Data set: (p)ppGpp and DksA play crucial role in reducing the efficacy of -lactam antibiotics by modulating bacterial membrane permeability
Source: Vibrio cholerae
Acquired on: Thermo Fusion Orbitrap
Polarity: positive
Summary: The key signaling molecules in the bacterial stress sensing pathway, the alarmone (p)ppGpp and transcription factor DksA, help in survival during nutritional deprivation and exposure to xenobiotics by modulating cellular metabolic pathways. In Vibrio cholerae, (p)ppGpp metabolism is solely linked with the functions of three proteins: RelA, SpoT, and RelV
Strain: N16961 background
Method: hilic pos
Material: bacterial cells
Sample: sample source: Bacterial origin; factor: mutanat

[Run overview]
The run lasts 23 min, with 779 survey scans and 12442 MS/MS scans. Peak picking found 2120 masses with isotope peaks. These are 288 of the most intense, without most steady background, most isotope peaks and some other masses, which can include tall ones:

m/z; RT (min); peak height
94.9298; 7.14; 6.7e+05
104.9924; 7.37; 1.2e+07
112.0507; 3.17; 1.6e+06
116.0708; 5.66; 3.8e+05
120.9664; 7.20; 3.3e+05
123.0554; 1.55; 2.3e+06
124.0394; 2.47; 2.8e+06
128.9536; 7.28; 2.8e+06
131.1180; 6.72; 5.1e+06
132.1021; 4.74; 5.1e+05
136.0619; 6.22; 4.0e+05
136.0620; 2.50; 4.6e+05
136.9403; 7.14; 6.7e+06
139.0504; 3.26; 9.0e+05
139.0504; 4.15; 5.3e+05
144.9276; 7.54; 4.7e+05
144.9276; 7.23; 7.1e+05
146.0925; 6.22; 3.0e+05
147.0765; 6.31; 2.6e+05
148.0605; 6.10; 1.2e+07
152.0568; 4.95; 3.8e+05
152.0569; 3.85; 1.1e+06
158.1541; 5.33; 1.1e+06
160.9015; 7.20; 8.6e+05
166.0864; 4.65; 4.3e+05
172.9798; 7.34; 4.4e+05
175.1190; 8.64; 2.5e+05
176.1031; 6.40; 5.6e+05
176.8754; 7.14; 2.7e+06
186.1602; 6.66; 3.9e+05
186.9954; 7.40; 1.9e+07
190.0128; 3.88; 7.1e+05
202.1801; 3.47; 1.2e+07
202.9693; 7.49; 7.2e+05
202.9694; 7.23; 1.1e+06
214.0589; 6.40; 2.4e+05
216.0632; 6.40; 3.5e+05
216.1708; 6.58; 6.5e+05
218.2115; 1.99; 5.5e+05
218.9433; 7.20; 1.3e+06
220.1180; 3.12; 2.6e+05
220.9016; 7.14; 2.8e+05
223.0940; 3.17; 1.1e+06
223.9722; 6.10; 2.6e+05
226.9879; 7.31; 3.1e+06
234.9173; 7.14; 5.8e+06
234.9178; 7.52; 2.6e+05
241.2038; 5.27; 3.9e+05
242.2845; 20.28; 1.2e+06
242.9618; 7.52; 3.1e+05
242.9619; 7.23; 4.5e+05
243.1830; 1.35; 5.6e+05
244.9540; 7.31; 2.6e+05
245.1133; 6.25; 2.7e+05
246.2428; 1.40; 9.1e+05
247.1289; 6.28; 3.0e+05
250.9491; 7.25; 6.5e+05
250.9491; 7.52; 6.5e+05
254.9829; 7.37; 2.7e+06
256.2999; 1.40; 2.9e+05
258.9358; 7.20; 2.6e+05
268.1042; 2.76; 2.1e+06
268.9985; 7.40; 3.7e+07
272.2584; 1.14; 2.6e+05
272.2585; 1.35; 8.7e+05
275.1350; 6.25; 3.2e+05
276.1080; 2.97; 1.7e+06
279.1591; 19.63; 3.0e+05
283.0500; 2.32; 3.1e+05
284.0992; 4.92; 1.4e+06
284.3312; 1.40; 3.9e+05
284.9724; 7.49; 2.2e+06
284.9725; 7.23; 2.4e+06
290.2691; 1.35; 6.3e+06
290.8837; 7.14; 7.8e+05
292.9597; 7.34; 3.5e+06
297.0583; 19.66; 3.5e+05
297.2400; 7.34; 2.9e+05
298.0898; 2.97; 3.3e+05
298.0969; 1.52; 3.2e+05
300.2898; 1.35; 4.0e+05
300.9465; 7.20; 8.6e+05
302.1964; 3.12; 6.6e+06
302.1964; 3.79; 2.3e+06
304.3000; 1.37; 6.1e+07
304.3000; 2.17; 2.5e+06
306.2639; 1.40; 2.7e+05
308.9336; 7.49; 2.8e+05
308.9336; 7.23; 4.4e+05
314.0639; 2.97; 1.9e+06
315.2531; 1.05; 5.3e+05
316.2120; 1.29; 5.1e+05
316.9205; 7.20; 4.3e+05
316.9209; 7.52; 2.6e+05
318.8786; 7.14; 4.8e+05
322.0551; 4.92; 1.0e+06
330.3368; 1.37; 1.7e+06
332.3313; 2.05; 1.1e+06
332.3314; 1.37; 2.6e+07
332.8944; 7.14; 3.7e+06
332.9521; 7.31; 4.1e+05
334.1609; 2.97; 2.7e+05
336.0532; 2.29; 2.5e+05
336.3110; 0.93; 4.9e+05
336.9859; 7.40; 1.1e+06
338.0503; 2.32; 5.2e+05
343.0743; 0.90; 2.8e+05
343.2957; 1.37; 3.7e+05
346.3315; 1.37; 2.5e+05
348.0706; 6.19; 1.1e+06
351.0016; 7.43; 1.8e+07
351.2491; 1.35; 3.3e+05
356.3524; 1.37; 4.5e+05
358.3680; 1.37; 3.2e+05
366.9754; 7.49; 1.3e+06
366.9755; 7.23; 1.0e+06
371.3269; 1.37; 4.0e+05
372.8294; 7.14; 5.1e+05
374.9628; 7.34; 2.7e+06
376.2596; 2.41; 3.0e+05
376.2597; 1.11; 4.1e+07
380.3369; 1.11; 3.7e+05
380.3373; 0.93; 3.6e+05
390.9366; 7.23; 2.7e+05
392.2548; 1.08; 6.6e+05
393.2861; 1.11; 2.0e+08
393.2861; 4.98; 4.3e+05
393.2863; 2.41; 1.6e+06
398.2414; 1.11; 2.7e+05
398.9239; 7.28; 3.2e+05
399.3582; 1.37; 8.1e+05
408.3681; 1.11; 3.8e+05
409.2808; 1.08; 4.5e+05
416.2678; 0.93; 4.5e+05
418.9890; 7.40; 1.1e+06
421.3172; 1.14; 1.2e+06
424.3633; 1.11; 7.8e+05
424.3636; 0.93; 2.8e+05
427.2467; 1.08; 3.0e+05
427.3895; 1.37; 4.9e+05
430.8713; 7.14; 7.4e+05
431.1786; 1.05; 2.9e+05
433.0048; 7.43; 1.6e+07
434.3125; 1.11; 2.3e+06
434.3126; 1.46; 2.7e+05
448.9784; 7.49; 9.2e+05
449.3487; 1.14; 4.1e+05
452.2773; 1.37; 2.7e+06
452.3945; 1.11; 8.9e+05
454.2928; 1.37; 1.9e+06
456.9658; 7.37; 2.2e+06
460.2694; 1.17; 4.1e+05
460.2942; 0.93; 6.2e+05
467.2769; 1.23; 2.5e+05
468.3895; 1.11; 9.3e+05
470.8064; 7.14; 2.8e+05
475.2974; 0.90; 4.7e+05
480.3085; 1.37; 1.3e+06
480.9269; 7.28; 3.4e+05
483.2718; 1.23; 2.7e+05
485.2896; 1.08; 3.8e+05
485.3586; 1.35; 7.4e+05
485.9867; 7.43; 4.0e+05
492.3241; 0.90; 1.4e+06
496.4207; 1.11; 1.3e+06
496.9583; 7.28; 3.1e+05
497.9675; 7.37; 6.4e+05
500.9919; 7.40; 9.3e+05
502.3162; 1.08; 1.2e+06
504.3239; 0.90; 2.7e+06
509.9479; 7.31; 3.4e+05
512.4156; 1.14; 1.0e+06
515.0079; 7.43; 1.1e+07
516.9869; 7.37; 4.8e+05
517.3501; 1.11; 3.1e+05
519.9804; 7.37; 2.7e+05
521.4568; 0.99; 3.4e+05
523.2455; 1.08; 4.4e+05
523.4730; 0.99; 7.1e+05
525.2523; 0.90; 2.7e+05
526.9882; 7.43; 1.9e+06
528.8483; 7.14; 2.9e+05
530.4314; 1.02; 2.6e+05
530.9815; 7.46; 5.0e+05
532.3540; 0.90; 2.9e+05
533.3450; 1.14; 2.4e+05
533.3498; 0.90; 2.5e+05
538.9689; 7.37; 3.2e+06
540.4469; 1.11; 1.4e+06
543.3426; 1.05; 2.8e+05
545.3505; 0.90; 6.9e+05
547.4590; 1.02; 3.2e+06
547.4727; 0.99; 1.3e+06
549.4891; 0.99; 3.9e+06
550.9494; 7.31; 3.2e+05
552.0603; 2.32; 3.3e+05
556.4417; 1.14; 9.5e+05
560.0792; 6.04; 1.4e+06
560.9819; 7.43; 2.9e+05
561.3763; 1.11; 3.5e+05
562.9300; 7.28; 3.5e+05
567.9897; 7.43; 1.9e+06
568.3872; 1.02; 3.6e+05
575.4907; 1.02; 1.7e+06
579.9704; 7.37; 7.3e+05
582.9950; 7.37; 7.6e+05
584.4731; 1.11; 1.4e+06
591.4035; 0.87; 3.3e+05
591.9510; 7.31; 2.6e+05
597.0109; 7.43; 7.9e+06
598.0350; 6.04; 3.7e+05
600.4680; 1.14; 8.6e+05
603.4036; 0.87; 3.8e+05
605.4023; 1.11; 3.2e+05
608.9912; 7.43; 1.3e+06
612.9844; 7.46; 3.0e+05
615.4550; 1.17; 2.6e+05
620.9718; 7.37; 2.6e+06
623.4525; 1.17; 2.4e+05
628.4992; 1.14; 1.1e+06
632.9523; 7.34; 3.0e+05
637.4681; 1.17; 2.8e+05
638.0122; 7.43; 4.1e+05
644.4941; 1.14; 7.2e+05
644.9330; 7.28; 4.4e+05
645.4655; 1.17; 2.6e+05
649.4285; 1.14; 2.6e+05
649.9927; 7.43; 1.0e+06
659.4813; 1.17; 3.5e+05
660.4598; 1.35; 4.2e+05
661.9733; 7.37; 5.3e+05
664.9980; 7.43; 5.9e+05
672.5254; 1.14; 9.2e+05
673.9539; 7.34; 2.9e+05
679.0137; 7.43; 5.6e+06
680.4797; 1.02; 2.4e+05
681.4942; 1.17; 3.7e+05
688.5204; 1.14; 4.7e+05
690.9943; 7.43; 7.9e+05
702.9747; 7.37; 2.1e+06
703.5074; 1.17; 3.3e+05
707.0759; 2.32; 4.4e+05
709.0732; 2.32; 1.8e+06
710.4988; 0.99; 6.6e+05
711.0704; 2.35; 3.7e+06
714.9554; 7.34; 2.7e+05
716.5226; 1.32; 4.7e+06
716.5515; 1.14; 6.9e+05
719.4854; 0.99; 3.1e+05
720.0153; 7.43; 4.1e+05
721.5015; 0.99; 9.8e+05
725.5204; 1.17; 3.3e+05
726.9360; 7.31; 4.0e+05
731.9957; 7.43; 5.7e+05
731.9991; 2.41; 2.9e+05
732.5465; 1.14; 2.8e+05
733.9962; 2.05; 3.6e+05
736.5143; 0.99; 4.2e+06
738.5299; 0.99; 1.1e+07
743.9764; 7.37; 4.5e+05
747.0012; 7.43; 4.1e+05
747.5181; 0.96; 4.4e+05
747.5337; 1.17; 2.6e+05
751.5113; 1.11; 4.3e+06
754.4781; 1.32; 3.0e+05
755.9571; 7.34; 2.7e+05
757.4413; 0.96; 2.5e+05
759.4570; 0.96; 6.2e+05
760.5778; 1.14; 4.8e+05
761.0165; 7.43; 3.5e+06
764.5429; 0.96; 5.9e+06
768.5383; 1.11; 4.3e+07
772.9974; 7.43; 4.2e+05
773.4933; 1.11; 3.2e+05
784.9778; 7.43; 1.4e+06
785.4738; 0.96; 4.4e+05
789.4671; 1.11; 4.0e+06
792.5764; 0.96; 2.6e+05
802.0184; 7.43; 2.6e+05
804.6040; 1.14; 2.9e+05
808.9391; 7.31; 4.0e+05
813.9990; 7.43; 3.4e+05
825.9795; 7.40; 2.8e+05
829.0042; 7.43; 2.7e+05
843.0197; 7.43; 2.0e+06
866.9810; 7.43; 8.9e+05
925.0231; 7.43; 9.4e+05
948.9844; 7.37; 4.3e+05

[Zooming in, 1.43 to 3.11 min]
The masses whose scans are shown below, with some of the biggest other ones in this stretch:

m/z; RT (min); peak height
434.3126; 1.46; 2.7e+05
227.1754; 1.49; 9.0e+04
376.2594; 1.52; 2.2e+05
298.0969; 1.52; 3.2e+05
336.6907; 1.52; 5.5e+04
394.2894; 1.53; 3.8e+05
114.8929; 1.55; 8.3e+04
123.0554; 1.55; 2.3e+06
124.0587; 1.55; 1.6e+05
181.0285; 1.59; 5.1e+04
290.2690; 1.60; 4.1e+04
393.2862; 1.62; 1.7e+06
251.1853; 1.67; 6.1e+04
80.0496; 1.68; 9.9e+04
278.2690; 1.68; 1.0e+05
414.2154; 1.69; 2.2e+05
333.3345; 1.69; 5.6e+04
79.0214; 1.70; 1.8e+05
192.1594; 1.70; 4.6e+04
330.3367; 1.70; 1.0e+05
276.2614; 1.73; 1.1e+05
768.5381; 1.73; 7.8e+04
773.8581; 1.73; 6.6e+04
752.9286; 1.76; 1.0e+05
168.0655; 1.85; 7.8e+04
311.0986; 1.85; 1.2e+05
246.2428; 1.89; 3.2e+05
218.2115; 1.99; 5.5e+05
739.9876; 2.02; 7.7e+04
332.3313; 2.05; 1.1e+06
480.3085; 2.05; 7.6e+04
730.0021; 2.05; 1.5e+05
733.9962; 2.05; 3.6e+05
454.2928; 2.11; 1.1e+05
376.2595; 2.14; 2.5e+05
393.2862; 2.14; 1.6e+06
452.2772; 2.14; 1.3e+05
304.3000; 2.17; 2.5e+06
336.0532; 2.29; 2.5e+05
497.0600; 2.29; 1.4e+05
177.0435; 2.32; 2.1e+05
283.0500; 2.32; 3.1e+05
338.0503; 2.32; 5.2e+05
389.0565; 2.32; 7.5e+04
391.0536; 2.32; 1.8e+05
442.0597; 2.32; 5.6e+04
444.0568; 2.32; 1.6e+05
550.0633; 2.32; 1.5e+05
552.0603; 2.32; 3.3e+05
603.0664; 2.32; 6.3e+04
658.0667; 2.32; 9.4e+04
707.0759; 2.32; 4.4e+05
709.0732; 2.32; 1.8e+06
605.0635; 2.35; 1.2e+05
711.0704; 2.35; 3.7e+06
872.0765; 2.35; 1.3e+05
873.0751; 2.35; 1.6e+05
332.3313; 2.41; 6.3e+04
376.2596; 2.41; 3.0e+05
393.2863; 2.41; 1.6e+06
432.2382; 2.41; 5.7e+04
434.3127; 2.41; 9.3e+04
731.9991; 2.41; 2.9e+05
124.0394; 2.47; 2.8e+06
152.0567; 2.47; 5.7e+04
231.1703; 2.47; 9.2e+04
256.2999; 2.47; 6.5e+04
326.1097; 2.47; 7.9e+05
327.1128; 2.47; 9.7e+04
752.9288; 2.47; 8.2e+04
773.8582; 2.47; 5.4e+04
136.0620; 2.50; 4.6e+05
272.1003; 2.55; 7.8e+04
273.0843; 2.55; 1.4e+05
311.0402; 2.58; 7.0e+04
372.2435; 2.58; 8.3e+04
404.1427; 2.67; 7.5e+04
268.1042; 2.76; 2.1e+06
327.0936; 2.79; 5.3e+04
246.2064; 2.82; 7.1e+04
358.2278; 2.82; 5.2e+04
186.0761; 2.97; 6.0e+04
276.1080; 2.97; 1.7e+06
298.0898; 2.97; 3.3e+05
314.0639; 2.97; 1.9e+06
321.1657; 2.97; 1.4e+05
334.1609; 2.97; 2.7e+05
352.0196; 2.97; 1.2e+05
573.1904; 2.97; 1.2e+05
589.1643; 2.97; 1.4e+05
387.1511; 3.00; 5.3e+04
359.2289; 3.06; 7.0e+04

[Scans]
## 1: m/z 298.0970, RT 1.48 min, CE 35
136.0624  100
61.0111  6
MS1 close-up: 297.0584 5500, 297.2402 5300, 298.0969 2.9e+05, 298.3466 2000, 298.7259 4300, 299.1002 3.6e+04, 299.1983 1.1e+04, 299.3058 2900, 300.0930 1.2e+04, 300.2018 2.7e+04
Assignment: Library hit: 5'-methylthioadenosine; C11H15N5O3S; [M+H]+; n1cnc(N)c2ncn(C3OC(CSC)C(O)C3O)c12. No standard was run, so an isomer is possible.
Annotated peaks:
  m/z 136.0624 C5H6N5+ protonated adenine
  m/z 61.0111 C2H5S+

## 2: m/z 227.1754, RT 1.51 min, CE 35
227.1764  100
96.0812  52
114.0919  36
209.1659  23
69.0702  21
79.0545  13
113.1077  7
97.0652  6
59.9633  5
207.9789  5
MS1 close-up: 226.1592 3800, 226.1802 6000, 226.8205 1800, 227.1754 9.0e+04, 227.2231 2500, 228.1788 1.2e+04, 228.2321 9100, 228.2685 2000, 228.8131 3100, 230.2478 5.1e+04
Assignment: The ion is C12H23N2O2+. Estimated probability 0.99.
Annotated peaks:
  m/z 227.1764 precursor
  m/z 209.1659 C12H21N2O+ (H2O lost)
  m/z 114.0919 C6H12NO+ (C6H11NO lost)
  m/z 113.1077 C6H13N2+ (C6H10O2 lost)
  m/z 97.0652 C6H9O+ (C6H14N2O lost)
  m/z 96.0812 C6H10N+ (C6H13NO2 lost)
  m/z 79.0545 C6H7+ (C6H16N2O2 lost)
  m/z 69.0702 C5H9+ (C7H14N2O2 lost)

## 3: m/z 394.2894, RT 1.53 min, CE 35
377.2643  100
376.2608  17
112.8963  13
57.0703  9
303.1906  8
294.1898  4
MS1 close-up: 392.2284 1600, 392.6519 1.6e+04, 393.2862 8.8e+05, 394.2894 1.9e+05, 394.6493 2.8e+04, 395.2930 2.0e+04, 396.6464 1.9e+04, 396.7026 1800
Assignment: Best ion formula, uncertain: C21H37N4O3+. What was isolated is the M+1 isotope of that ion.

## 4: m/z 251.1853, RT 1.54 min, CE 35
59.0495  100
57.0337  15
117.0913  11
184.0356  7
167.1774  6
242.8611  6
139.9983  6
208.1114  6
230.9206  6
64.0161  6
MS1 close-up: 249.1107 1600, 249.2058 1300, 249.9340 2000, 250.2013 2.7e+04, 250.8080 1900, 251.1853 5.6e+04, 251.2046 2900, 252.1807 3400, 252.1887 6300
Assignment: Tentatively Tetrapropylene glycol, CC(O)COC(C)COC(C)COC(C)CO or a related isomer (C12H26O5, [M+H]+). Estimated probability 0.51.
Annotated peaks:
  m/z 117.0913 C6H13O2+ (C6H14O3 lost)
  m/z 59.0495 C3H7O+ (C9H20O4 lost)
  m/z 57.0337 C3H5O+
Structure candidates for C12H26O5 [M+H]+, most likely first:
  Tetrapropylene glycol, CC(O)COC(C)COC(C)COC(C)CO: 37%
  CC(O)COCC(C)OC(C)COCC(C)O: 7%
  1-[2-[2-(2-hydroxypropoxy)propoxy]propoxy]propan-2-ol, CC(O)COCC(C)OCC(C)OCC(C)O: 6%
  3-[3-[3-(3-hydroxypropoxy)propoxy]propoxy]propan-1-ol, OCCCOCCCOCCCOCCCO: 4%
  not listed: 46%

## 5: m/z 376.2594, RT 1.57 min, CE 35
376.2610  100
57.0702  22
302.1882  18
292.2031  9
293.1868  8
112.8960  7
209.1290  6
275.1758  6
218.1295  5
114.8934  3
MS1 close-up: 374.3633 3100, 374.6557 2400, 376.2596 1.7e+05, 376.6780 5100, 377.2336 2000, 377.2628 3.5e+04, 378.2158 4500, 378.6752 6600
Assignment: [M+H]+ of C21H33N3O3, probably CC(C)(C)C(=O)Nc1cc(NC(=O)C(C)(C)C)cc(NC(=O)C(C)(C)C)c1. Estimated probability 0.72.
Annotated peaks:
  m/z 376.2610 precursor
  m/z 302.1882 C17H24N3O2+ (C4H10O lost)
  m/z 293.1868 C16H25N2O3+ (C5H9N lost)
  m/z 292.2031 C16H26N3O2+ (C5H8O lost)
  m/z 275.1758 C16H23N2O2+ (C5H11NO lost)
  m/z 218.1295 C12H16N3O+ (C9H18O2 lost)
  m/z 209.1290 C11H17N2O2+ (C10H17NO lost)
  m/z 57.0702 C4H9+
Structure candidates for C21H33N3O3 [M+H]+, most likely first:
  CC(C)(C)C(=O)Nc1cc(NC(=O)C(C)(C)C)cc(NC(=O)C(C)(C)C)c1: 72%
  not listed: 28%

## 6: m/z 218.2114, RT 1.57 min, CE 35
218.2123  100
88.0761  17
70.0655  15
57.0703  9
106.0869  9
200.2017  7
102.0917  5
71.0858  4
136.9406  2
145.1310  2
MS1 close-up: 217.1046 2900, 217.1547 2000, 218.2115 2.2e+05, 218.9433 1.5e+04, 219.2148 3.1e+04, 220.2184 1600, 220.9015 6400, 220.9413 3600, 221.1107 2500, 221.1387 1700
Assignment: [M+H]+ of C12H27NO2; best candidate, uncertain: 2-[2-hydroxyethyl(octyl)amino]ethanol, CCCCCCCCN(CCO)CCO. Estimated probability 0.59.
Annotated peaks:
  m/z 218.2123 precursor
  m/z 200.2017 C12H26NO+ (H2O lost)
  m/z 106.0869 C4H12NO2+ (C8H16 lost)
  m/z 102.0917 C5H12NO+ (C7H16O lost)
  m/z 88.0761 C4H10NO+ (C8H18O lost)
  m/z 71.0858 C5H11+ (C7H17NO2 lost)
  m/z 70.0655 C4H8N+
  m/z 57.0703 C4H9+ (C8H19NO2 lost)
Structure candidates, most likely first:
  2-[2-hydroxyethyl(octyl)amino]ethanol, CCCCCCCCN(CCO)CCO as [M+H]+: 59%
  Dodecanoic acid, CCCCCCCCCCCC(=O)O as [M+NH4]+: 7%
  not listed: 34%

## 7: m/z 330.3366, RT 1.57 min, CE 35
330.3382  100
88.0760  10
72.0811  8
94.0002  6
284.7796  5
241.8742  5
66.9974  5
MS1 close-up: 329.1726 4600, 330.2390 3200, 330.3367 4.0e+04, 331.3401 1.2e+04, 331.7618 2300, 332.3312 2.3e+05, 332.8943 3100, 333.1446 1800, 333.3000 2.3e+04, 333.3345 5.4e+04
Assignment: Best ion formula, uncertain: C20H44NO2+.

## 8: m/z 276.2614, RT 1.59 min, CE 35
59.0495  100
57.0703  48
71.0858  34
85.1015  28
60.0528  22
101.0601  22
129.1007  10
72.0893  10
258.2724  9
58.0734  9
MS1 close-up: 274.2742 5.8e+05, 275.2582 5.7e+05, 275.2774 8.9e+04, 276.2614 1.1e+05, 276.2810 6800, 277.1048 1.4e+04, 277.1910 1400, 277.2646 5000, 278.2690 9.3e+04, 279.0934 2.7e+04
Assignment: Unassigned.

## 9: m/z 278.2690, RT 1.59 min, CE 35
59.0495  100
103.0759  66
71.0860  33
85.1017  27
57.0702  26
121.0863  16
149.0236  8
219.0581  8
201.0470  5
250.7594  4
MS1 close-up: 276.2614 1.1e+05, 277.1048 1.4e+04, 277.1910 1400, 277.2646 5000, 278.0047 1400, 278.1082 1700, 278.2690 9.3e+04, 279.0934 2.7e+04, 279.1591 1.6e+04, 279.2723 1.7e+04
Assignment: Tentatively 1-[2-(2-methoxyethoxy)ethoxy]decane, CCCCCCCCCCOCCOCCOC or a related isomer (C15H32O3, [M+NH4]+). Estimated probability 0.52.
Annotated peaks:
  m/z 121.0863 C5H13O3+ (C10H23N lost)
  m/z 103.0759 C5H11O2+
  m/z 85.1017 C6H13+
  m/z 71.0860 C5H11+
  m/z 59.0495 C3H7O+
  m/z 57.0702 C4H9+

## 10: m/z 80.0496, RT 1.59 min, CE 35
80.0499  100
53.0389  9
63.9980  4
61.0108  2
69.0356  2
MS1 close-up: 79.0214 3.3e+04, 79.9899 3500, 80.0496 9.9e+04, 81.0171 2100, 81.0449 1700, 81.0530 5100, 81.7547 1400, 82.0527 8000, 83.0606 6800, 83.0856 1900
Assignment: Best ion formula, uncertain: C5H6N+. Possibly formed in the source. Estimated probability 0.73.
Annotated peaks:
  m/z 80.0499 precursor
  m/z 53.0389 C4H5+ (HCN lost)

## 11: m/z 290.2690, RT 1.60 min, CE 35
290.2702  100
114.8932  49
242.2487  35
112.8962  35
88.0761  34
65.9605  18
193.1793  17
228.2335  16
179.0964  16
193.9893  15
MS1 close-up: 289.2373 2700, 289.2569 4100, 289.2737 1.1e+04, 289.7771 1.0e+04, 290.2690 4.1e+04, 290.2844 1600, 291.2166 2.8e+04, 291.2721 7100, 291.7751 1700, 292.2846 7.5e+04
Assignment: Best ion formula, uncertain: C16H36NO3+. A better scan would help confirm this.

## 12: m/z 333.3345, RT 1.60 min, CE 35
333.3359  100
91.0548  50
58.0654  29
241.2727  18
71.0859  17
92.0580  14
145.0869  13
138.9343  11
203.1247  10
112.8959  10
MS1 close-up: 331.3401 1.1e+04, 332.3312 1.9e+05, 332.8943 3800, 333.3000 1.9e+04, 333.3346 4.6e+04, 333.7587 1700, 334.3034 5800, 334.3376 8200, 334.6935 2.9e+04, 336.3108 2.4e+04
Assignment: The ion is C23H42N+. What was isolated is the M+1 isotope of that ion.

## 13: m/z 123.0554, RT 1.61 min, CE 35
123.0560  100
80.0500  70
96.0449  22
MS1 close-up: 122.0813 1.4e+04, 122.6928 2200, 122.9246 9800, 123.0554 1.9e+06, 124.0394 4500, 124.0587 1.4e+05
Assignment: [M+H]+, C6H6N2O, NC(=O)c1cccnc1, Nicotinamide [level 2] Alternative with the same formula: Isonicotinamide (NC(=O)c1ccncc1).
Annotated peaks:
  m/z 123.0560 precursor
  m/z 96.0449 C5H6NO+ (HCN lost)
  m/z 80.0500 C5H6N+ (HNCO lost)

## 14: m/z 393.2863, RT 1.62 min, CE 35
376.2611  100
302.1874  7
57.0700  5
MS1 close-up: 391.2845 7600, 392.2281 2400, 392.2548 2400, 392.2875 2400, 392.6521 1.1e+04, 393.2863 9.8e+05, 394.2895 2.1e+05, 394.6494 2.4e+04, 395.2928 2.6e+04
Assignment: [M+NH4]+ of C21H33N3O3; best candidate, uncertain: CC(C)(C)C(=O)Nc1cc(NC(=O)C(C)(C)C)cc(NC(=O)C(C)(C)C)c1. Estimated probability 0.66.
Annotated peaks:
  m/z 376.2611 C21H34N3O3+ (NH3 lost)
  m/z 57.0700 C4H9+
Structure candidates for C21H33N3O3 [M+NH4]+, most likely first:
  CC(C)(C)C(=O)Nc1cc(NC(=O)C(C)(C)C)cc(NC(=O)C(C)(C)C)c1: 66%
  N-[3,5-bis(2-methylbutanoylamino)phenyl]-2-methylbutanamide, CCC(C)C(=O)Nc1cc(NC(=O)C(C)CC)cc(NC(=O)C(C)CC)c1: 5%
  not listed: 29%

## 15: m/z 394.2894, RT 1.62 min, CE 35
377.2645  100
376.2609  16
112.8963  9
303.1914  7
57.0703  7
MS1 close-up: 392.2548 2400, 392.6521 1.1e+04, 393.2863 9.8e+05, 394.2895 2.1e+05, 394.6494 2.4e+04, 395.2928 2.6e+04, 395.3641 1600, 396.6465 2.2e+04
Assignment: Best ion formula, uncertain: C21H37N4O3+. What was isolated is the M+1 isotope of that ion.

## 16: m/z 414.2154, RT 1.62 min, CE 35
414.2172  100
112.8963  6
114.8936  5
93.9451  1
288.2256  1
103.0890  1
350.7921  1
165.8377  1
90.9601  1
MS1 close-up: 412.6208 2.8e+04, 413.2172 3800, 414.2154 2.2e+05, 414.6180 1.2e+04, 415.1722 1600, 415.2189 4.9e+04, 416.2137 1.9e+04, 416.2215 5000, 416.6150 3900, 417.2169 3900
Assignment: Best ion formula, uncertain: C21H33KN3O3+. This ion alone may not settle the call.

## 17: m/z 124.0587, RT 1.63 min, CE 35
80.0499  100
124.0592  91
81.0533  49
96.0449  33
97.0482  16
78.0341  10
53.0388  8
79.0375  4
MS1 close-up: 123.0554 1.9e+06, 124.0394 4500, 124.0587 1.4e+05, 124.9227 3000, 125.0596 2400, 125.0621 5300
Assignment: Likely formula C6H6N2O ([M+H]+, ion C6H7N2O+). What was isolated is the M+1 isotope of that ion. Estimated probability 0.80.

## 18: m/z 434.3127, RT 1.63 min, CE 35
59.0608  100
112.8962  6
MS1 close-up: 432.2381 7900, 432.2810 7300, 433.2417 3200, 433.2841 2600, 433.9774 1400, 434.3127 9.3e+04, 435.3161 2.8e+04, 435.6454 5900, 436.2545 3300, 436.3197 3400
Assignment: Best ion formula, uncertain: C23H40N5O3+. This ion alone may not settle the call. Estimated probability 0.83.
Annotated peaks:
  m/z 59.0608 C2H7N2+

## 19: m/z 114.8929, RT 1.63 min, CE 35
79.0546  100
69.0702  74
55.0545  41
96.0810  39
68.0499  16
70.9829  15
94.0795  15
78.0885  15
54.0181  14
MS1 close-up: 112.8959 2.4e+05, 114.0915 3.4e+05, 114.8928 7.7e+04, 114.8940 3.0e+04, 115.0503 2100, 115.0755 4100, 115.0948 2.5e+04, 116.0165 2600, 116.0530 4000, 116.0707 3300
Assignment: No confident match or formula.

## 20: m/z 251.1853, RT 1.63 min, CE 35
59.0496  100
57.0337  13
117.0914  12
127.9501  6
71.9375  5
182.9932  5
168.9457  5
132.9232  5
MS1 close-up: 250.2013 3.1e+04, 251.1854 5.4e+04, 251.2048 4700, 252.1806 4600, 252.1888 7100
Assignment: Tentatively Tetrapropylene glycol, CC(O)COC(C)COC(C)COC(C)CO or a related isomer (C12H26O5, [M+H]+). Estimated probability 0.51.
Annotated peaks:
  m/z 117.0914 C6H13O2+ (C6H14O3 lost)
  m/z 59.0496 C3H7O+ (C9H20O4 lost)
  m/z 57.0337 C3H5O+
Structure candidates for C12H26O5 [M+H]+, most likely first:
  Tetrapropylene glycol, CC(O)COC(C)COC(C)COC(C)CO: 38%
  CC(O)COCC(C)OC(C)COCC(C)O: 7%
  1-[2-[2-(2-hydroxypropoxy)propoxy]propoxy]propan-2-ol, CC(O)COCC(C)OCC(C)OCC(C)O: 6%
  3-[3-[3-(3-hydroxypropoxy)propoxy]propoxy]propan-1-ol, OCCCOCCCOCCCOCCCO: 4%
  not listed: 45%

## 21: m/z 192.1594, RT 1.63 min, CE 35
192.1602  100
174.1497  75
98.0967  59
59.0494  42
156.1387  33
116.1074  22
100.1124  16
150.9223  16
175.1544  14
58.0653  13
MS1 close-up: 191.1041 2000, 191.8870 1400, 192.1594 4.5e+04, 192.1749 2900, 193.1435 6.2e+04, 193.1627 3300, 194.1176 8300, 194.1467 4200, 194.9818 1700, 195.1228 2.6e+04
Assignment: [M+H]+ of C9H21NO3, probably Triisopropanolamine, CC(O)CN(CC(C)O)CC(C)O. Estimated probability 0.85.
Annotated peaks:
  m/z 192.1602 precursor
  m/z 174.1497 C9H20NO2+ (H2O lost)
  m/z 156.1387 C9H18NO+ (2 H2O lost)
  m/z 116.1074 C6H14NO+ (C3H8O2 lost)
  m/z 100.1124 C6H14N+ (C3H8O3 lost)
  m/z 98.0967 C6H12N+
  m/z 59.0494 C3H7O+ (C6H15NO2 lost)
  m/z 58.0653 C3H8N+ (C6H14O3 lost)
Structure candidates for C9H21NO3 [M+H]+, most likely first:
  Triisopropanolamine, CC(O)CN(CC(C)O)CC(C)O: 85%
  not listed: 15%

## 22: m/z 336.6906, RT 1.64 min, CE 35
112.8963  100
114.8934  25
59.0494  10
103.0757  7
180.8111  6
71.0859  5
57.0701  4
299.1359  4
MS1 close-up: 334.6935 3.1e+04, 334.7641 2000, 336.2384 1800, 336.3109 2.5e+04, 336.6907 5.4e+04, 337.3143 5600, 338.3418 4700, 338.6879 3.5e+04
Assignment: Likely inorganic or metal-containing ion. Estimated probability 0.80.

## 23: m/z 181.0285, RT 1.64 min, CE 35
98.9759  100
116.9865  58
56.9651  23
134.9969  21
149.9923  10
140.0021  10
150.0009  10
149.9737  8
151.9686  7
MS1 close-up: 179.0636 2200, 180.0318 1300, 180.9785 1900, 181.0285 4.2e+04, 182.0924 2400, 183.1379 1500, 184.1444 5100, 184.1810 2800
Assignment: Likely inorganic or metal-containing ion. Estimated probability 0.80.

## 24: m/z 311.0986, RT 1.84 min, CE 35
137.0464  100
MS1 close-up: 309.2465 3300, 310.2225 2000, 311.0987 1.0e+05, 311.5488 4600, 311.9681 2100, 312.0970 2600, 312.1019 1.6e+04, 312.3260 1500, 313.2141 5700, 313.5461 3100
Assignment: Likely formula C12H14N4O6 ([M+H]+, ion C12H15N4O6+). Estimated probability 1.00.
Annotated peaks:
  m/z 137.0464 C5H5N4O+ (C7H10O5 lost)
Structure candidates for C12H14N4O6 [M+H]+, most likely first:
  CC(=O)OCC1OC(n2cnc3c(=O)[nH]cnc32)C(O)C1O: 28%
  not listed: 72%

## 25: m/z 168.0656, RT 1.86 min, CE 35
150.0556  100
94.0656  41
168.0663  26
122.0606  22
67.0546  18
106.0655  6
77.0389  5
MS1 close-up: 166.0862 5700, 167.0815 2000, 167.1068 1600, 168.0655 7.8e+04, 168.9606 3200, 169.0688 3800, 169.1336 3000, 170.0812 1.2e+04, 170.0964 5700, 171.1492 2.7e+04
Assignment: Likely formula C8H9NO3 ([M+H]+, ion C8H10NO3+). Estimated probability 0.99.
Annotated peaks:
  m/z 168.0663 precursor
  m/z 150.0556 C8H8NO2+ (H2O lost)
  m/z 122.0606 C7H8NO+ (CH2O2 lost)
  m/z 106.0655 C7H8N+ (CH2O3 lost)
  m/z 94.0656 C6H8N+ (C2H2O3 lost)
  m/z 77.0389 C6H5+ (C2H5NO3 lost)
  m/z 67.0546 C5H7+ (C3H3NO3 lost)
Structure candidates for C8H9NO3 [M+H]+, most likely first:
  Pyridoxal, Cc1ncc(CO)c(C=O)c1O: 15%
  not listed: 85%

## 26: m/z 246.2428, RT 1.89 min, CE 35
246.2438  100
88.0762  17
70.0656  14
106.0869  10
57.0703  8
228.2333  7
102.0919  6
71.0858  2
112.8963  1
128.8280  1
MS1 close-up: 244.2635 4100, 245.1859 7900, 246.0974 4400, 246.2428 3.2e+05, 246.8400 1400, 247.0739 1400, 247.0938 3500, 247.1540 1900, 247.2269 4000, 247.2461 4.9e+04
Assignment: The ion is C14H32NO2+. Estimated probability 1.00.
Annotated peaks:
  m/z 246.2438 precursor
  m/z 228.2333 C14H30NO+ (H2O lost)
  m/z 71.0858 C5H11+ (C9H21NO2 lost)
  m/z 57.0703 C4H9+ (C10H23NO2 lost)

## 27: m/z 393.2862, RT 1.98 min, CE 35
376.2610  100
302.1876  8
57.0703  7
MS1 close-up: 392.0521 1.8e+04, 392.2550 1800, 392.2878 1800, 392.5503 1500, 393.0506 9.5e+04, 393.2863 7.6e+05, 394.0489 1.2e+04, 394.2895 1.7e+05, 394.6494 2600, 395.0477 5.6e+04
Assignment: [M+NH4]+ of C21H33N3O3; best candidate, uncertain: CC(C)(C)C(=O)Nc1cc(NC(=O)C(C)(C)C)cc(NC(=O)C(C)(C)C)c1. Estimated probability 0.66. Likely class: Benzene and substituted derivatives.
Annotated peaks:
  m/z 376.2610 C21H34N3O3+ (NH3 lost)
  m/z 57.0703 C4H9+
Structure candidates for C21H33N3O3 [M+NH4]+, most likely first:
  CC(C)(C)C(=O)Nc1cc(NC(=O)C(C)(C)C)cc(NC(=O)C(C)(C)C)c1: 66%
  N-[3,5-bis(2-methylbutanoylamino)phenyl]-2-methylbutanamide, CCC(C)C(=O)Nc1cc(NC(=O)C(C)CC)cc(NC(=O)C(C)CC)c1: 5%
  not listed: 29%

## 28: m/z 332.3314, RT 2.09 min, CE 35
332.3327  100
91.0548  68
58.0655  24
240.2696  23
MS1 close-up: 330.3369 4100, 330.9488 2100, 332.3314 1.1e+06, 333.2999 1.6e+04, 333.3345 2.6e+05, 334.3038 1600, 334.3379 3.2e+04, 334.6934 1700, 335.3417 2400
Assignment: Benzyl-dimethyl-tetradecylammonium, CCCCCCCCCCCCCC[N+](C)(C)Cc1ccccc1 or a close isomer (C23H42N, [M]+). Estimated probability 0.97.
Annotated peaks:
  m/z 332.3327 precursor
  m/z 240.2696 C16H34N+ (C7H8 lost)
  m/z 91.0548 C7H7+
  m/z 58.0655 C3H8N+

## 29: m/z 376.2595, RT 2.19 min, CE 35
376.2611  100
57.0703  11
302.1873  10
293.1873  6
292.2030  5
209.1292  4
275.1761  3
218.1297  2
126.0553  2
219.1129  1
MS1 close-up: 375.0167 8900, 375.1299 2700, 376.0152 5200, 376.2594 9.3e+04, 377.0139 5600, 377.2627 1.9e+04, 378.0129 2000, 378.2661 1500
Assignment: This mass peaks at the same time as that of scan 27, and together they fit one molecule, C21H33N3O3, as [M+NH4]+ there and [M+H]+ here. That would make the ion C21H34N3O3+.
Annotated peaks:
  m/z 376.2611 precursor
  m/z 302.1873 C17H24N3O2+ (C4H10O lost)
  m/z 293.1873 C16H25N2O3+ (C5H9N lost)
  m/z 292.2030 C16H26N3O2+ (C5H8O lost)
  m/z 275.1761 C16H23N2O2+ (C5H11NO lost)
  m/z 219.1129 C12H15N2O2+ (C9H19NO lost)
  m/z 218.1297 C12H16N3O+ (C9H18O2 lost)
  m/z 209.1292 C11H17N2O2+ (C10H17NO lost)
  m/z 126.0553 C6H8NO2+
  m/z 57.0703 C4H9+

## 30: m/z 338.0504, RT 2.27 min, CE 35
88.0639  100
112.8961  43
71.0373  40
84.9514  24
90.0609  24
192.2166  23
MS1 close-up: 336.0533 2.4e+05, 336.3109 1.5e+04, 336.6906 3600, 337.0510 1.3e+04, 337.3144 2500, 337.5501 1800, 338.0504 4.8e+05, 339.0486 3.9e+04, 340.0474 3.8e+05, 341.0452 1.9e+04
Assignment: Likely inorganic or metal-containing ion. A better scan would help confirm this. Estimated probability 0.78.

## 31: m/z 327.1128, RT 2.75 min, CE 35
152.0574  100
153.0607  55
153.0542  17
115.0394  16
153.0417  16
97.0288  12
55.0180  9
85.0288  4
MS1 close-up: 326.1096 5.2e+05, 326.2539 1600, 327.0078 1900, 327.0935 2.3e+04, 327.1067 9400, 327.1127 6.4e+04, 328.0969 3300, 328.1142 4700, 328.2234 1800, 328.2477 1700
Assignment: Best ion formula, uncertain: C12H16N5O6+. What was isolated is the M+1 isotope of that ion. Estimated probability 0.70.

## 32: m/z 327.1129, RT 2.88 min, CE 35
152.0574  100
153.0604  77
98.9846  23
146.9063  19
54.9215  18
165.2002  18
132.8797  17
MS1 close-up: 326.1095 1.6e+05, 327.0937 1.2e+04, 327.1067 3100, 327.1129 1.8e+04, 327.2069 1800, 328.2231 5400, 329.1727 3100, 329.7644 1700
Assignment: Best ion formula, uncertain: C12H16N5O6+. What was isolated is the M+1 isotope of that ion.

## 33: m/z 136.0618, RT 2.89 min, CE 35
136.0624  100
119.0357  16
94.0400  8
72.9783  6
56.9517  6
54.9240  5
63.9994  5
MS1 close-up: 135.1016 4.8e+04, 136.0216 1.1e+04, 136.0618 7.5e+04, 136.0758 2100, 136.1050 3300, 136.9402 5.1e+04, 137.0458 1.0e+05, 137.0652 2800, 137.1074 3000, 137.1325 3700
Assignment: The ion is C5H6N5+. Estimated probability 1.00. Likely class: Imidazopyrimidines.
Annotated peaks:
  m/z 136.0624 precursor
  m/z 119.0357 C5H3N4+ (NH3 lost)
  m/z 94.0400 C4H4N3+ (CH2N2 lost)

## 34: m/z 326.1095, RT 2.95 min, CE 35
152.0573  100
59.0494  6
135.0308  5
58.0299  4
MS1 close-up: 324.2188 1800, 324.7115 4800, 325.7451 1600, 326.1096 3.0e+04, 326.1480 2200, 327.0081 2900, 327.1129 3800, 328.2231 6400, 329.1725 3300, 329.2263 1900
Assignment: Best ion formula, uncertain: C12H16N5O6+. Estimated probability 0.89.
Annotated peaks:
  m/z 152.0573 C5H6N5O+ (C7H10O5 lost)
  m/z 135.0308 C5H3N4O+ (C7H13NO5 lost)
  m/z 59.0494 C3H7O+
  m/z 58.0299 C2H4NO+
Structure candidates for C12H15N5O6 [M+H]+, most likely first:
  CC(=O)Nc1nc2c(ncn2C2OC(CO)C(O)C2O)c(=O)[nH]1: 28%
  CC(=O)C1(n2cnc3c(=O)[nH]c(N)nc32)OC(CO)C(O)C1O: 3%
  CC(=O)Nc1ncnc2c1[nH]c(=O)n2C1OC(CO)C(O)C1O: 3%
  not listed: 66%

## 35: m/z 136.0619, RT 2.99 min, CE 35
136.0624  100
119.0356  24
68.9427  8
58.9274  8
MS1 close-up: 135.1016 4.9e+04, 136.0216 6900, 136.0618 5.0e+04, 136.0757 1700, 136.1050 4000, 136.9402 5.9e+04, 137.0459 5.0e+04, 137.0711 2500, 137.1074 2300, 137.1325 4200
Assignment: The ion is C5H6N5+. Estimated probability 1.00.
Annotated peaks:
  m/z 136.0624 precursor
  m/z 119.0356 C5H3N4+ (NH3 lost)

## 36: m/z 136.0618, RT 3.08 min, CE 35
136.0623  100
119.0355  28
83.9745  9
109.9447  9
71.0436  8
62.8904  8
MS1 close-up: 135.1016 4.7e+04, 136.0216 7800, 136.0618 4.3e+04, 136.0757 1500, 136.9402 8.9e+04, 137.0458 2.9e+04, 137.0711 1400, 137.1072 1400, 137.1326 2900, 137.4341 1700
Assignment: The ion is C5H6N5+.

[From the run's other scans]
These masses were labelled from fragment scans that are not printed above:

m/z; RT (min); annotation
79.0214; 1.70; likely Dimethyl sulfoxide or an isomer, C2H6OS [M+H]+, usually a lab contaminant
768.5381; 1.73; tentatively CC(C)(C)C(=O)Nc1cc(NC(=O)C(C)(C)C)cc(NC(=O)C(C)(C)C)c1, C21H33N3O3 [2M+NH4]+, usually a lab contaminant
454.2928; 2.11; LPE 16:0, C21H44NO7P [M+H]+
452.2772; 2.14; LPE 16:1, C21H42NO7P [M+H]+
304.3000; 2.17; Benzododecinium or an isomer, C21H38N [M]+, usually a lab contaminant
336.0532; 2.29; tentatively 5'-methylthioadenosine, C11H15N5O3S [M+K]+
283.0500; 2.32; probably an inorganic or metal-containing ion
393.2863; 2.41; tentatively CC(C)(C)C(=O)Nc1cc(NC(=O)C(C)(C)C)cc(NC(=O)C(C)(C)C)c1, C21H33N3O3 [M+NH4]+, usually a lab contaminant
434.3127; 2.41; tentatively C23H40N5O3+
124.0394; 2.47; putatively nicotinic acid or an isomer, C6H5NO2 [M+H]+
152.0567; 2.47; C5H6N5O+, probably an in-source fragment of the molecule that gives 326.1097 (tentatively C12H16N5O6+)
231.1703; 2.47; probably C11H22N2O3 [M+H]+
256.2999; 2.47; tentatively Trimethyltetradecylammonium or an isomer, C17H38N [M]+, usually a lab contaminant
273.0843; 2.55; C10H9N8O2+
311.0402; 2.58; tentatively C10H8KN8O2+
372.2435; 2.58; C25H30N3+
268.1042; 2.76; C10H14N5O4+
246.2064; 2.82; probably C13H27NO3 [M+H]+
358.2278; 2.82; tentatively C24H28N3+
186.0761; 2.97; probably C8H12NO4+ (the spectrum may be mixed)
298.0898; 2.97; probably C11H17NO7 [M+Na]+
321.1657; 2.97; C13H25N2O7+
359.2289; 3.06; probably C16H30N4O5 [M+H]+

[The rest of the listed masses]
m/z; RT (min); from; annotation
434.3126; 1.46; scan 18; tentatively C23H40N5O3+
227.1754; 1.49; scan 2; C12H23N2O2+
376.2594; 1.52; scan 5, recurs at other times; likely CC(C)(C)C(=O)Nc1cc(NC(=O)C(C)(C)C)cc(NC(=O)C(C)(C)C)c1, C21H33N3O3 [M+H]+, usually a lab contaminant (perhaps background, or a peak's tail)
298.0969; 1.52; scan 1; putatively 5'-methylthioadenosine, C11H15N5O3S [M+H]+
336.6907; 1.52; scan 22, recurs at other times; probably an inorganic or metal-containing ion (perhaps background, or a peak's tail)
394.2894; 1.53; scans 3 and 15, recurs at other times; perhaps an isotope peak of C21H37N4O3+ (perhaps background, or a peak's tail)
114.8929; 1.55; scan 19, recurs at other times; no label (perhaps background, or a peak's tail)
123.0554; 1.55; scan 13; putatively Nicotinamide or an isomer, C6H6N2O [M+H]+
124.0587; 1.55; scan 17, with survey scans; probably an isotope peak of 123.0554
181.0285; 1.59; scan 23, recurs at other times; probably an inorganic or metal-containing ion (perhaps background, or a peak's tail)
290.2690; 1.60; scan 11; tentatively C16H36NO3+
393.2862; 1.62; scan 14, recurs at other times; tentatively CC(C)(C)C(=O)Nc1cc(NC(=O)C(C)(C)C)cc(NC(=O)C(C)(C)C)c1, C21H33N3O3 [M+NH4]+, usually a lab contaminant (perhaps background, or a peak's tail)
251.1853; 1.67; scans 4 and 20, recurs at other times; tentatively Tetrapropylene glycol or an isomer, C12H26O5 [M+H]+, usually a lab contaminant (perhaps background, or a peak's tail)
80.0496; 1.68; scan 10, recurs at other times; tentatively C5H6N+ (perhaps background, or a peak's tail)
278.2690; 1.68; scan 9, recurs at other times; tentatively 1-[2-(2-methoxyethoxy)ethoxy]decane or an isomer, C15H32O3 [M+NH4]+, usually a lab contaminant (perhaps background, or a peak's tail)
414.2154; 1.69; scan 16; tentatively C21H33KN3O3+
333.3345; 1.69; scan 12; perhaps an isotope peak of C23H42N+
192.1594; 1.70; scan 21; likely Triisopropanolamine, C9H21NO3 [M+H]+, usually a lab contaminant
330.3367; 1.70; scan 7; tentatively C20H44NO2+
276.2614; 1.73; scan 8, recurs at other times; no label (perhaps background, or a peak's tail)
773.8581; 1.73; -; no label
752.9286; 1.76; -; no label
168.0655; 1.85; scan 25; probably C8H9NO3 [M+H]+
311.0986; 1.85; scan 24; probably C12H14N4O6 [M+H]+
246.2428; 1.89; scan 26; C14H32NO2+
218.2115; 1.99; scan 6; tentatively 2-[2-hydroxyethyl(octyl)amino]ethanol, C12H27NO2 [M+H]+, usually a lab contaminant
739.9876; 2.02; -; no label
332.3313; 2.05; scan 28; Benzyl-dimethyl-tetradecylammonium or an isomer, C23H42N [M]+, usually a lab contaminant
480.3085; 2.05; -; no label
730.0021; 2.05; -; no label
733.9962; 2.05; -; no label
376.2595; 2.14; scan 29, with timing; probably [M+H]+ of the molecule that gives 393.2862 (C21H33N3O3), usually a lab contaminant
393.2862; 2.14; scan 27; tentatively CC(C)(C)C(=O)Nc1cc(NC(=O)C(C)(C)C)cc(NC(=O)C(C)(C)C)c1, C21H33N3O3 [M+NH4]+, usually a lab contaminant
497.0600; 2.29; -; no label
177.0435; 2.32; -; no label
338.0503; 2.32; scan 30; probably an inorganic or metal-containing ion
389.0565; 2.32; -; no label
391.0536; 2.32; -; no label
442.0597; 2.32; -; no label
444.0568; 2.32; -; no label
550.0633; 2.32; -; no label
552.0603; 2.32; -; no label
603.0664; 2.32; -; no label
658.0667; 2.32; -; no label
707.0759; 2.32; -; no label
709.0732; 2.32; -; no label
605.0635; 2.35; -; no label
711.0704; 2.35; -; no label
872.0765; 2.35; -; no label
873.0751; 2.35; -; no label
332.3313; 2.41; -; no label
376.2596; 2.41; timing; probably [M+H]+ of the molecule that gives 393.2863 (C21H33N3O3), usually a lab contaminant
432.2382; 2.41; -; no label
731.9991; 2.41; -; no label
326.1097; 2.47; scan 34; tentatively C12H16N5O6+
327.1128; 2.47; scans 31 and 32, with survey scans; probably an isotope peak of 326.1097
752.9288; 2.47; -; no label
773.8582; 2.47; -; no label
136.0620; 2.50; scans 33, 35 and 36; C5H6N5+
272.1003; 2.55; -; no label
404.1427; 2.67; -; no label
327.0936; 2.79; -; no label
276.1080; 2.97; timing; probably [M+H]+ of the molecule that gives 298.0898 (C11H17NO7)
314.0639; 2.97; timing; probably [M+K]+ of the molecule that gives 298.0898 (C11H17NO7)
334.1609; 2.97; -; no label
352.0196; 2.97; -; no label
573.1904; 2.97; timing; probably [2M+Na]+ of the molecule that gives 298.0898 (C11H17NO7)
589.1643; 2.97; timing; probably [2M+K]+ of the molecule that gives 298.0898 (C11H17NO7)
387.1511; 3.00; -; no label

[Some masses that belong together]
- At 2.14 min, 2 masses probably come from one molecule, tentatively CC(C)(C)C(=O)Nc1cc(NC(=O)C(C)(C)C)cc(NC(=O)C(C)(C)C)c1 (C21H33N3O3), usually a lab contaminant: 393.2862 [M+NH4]+ and 376.2595 [M+H]+.
- At 2.41 min, 2 masses probably come from one molecule, tentatively CC(C)(C)C(=O)Nc1cc(NC(=O)C(C)(C)C)cc(NC(=O)C(C)(C)C)c1 (C21H33N3O3), usually a lab contaminant: 393.2863 [M+NH4]+ and 376.2596 [M+H]+.
- At 2.97 min, 5 masses probably come from one molecule, C11H17NO7: 298.0898 [M+Na]+, 276.1080 [M+H]+, 314.0639 [M+K]+, 573.1904 [2M+Na]+ and 589.1643 [2M+K]+.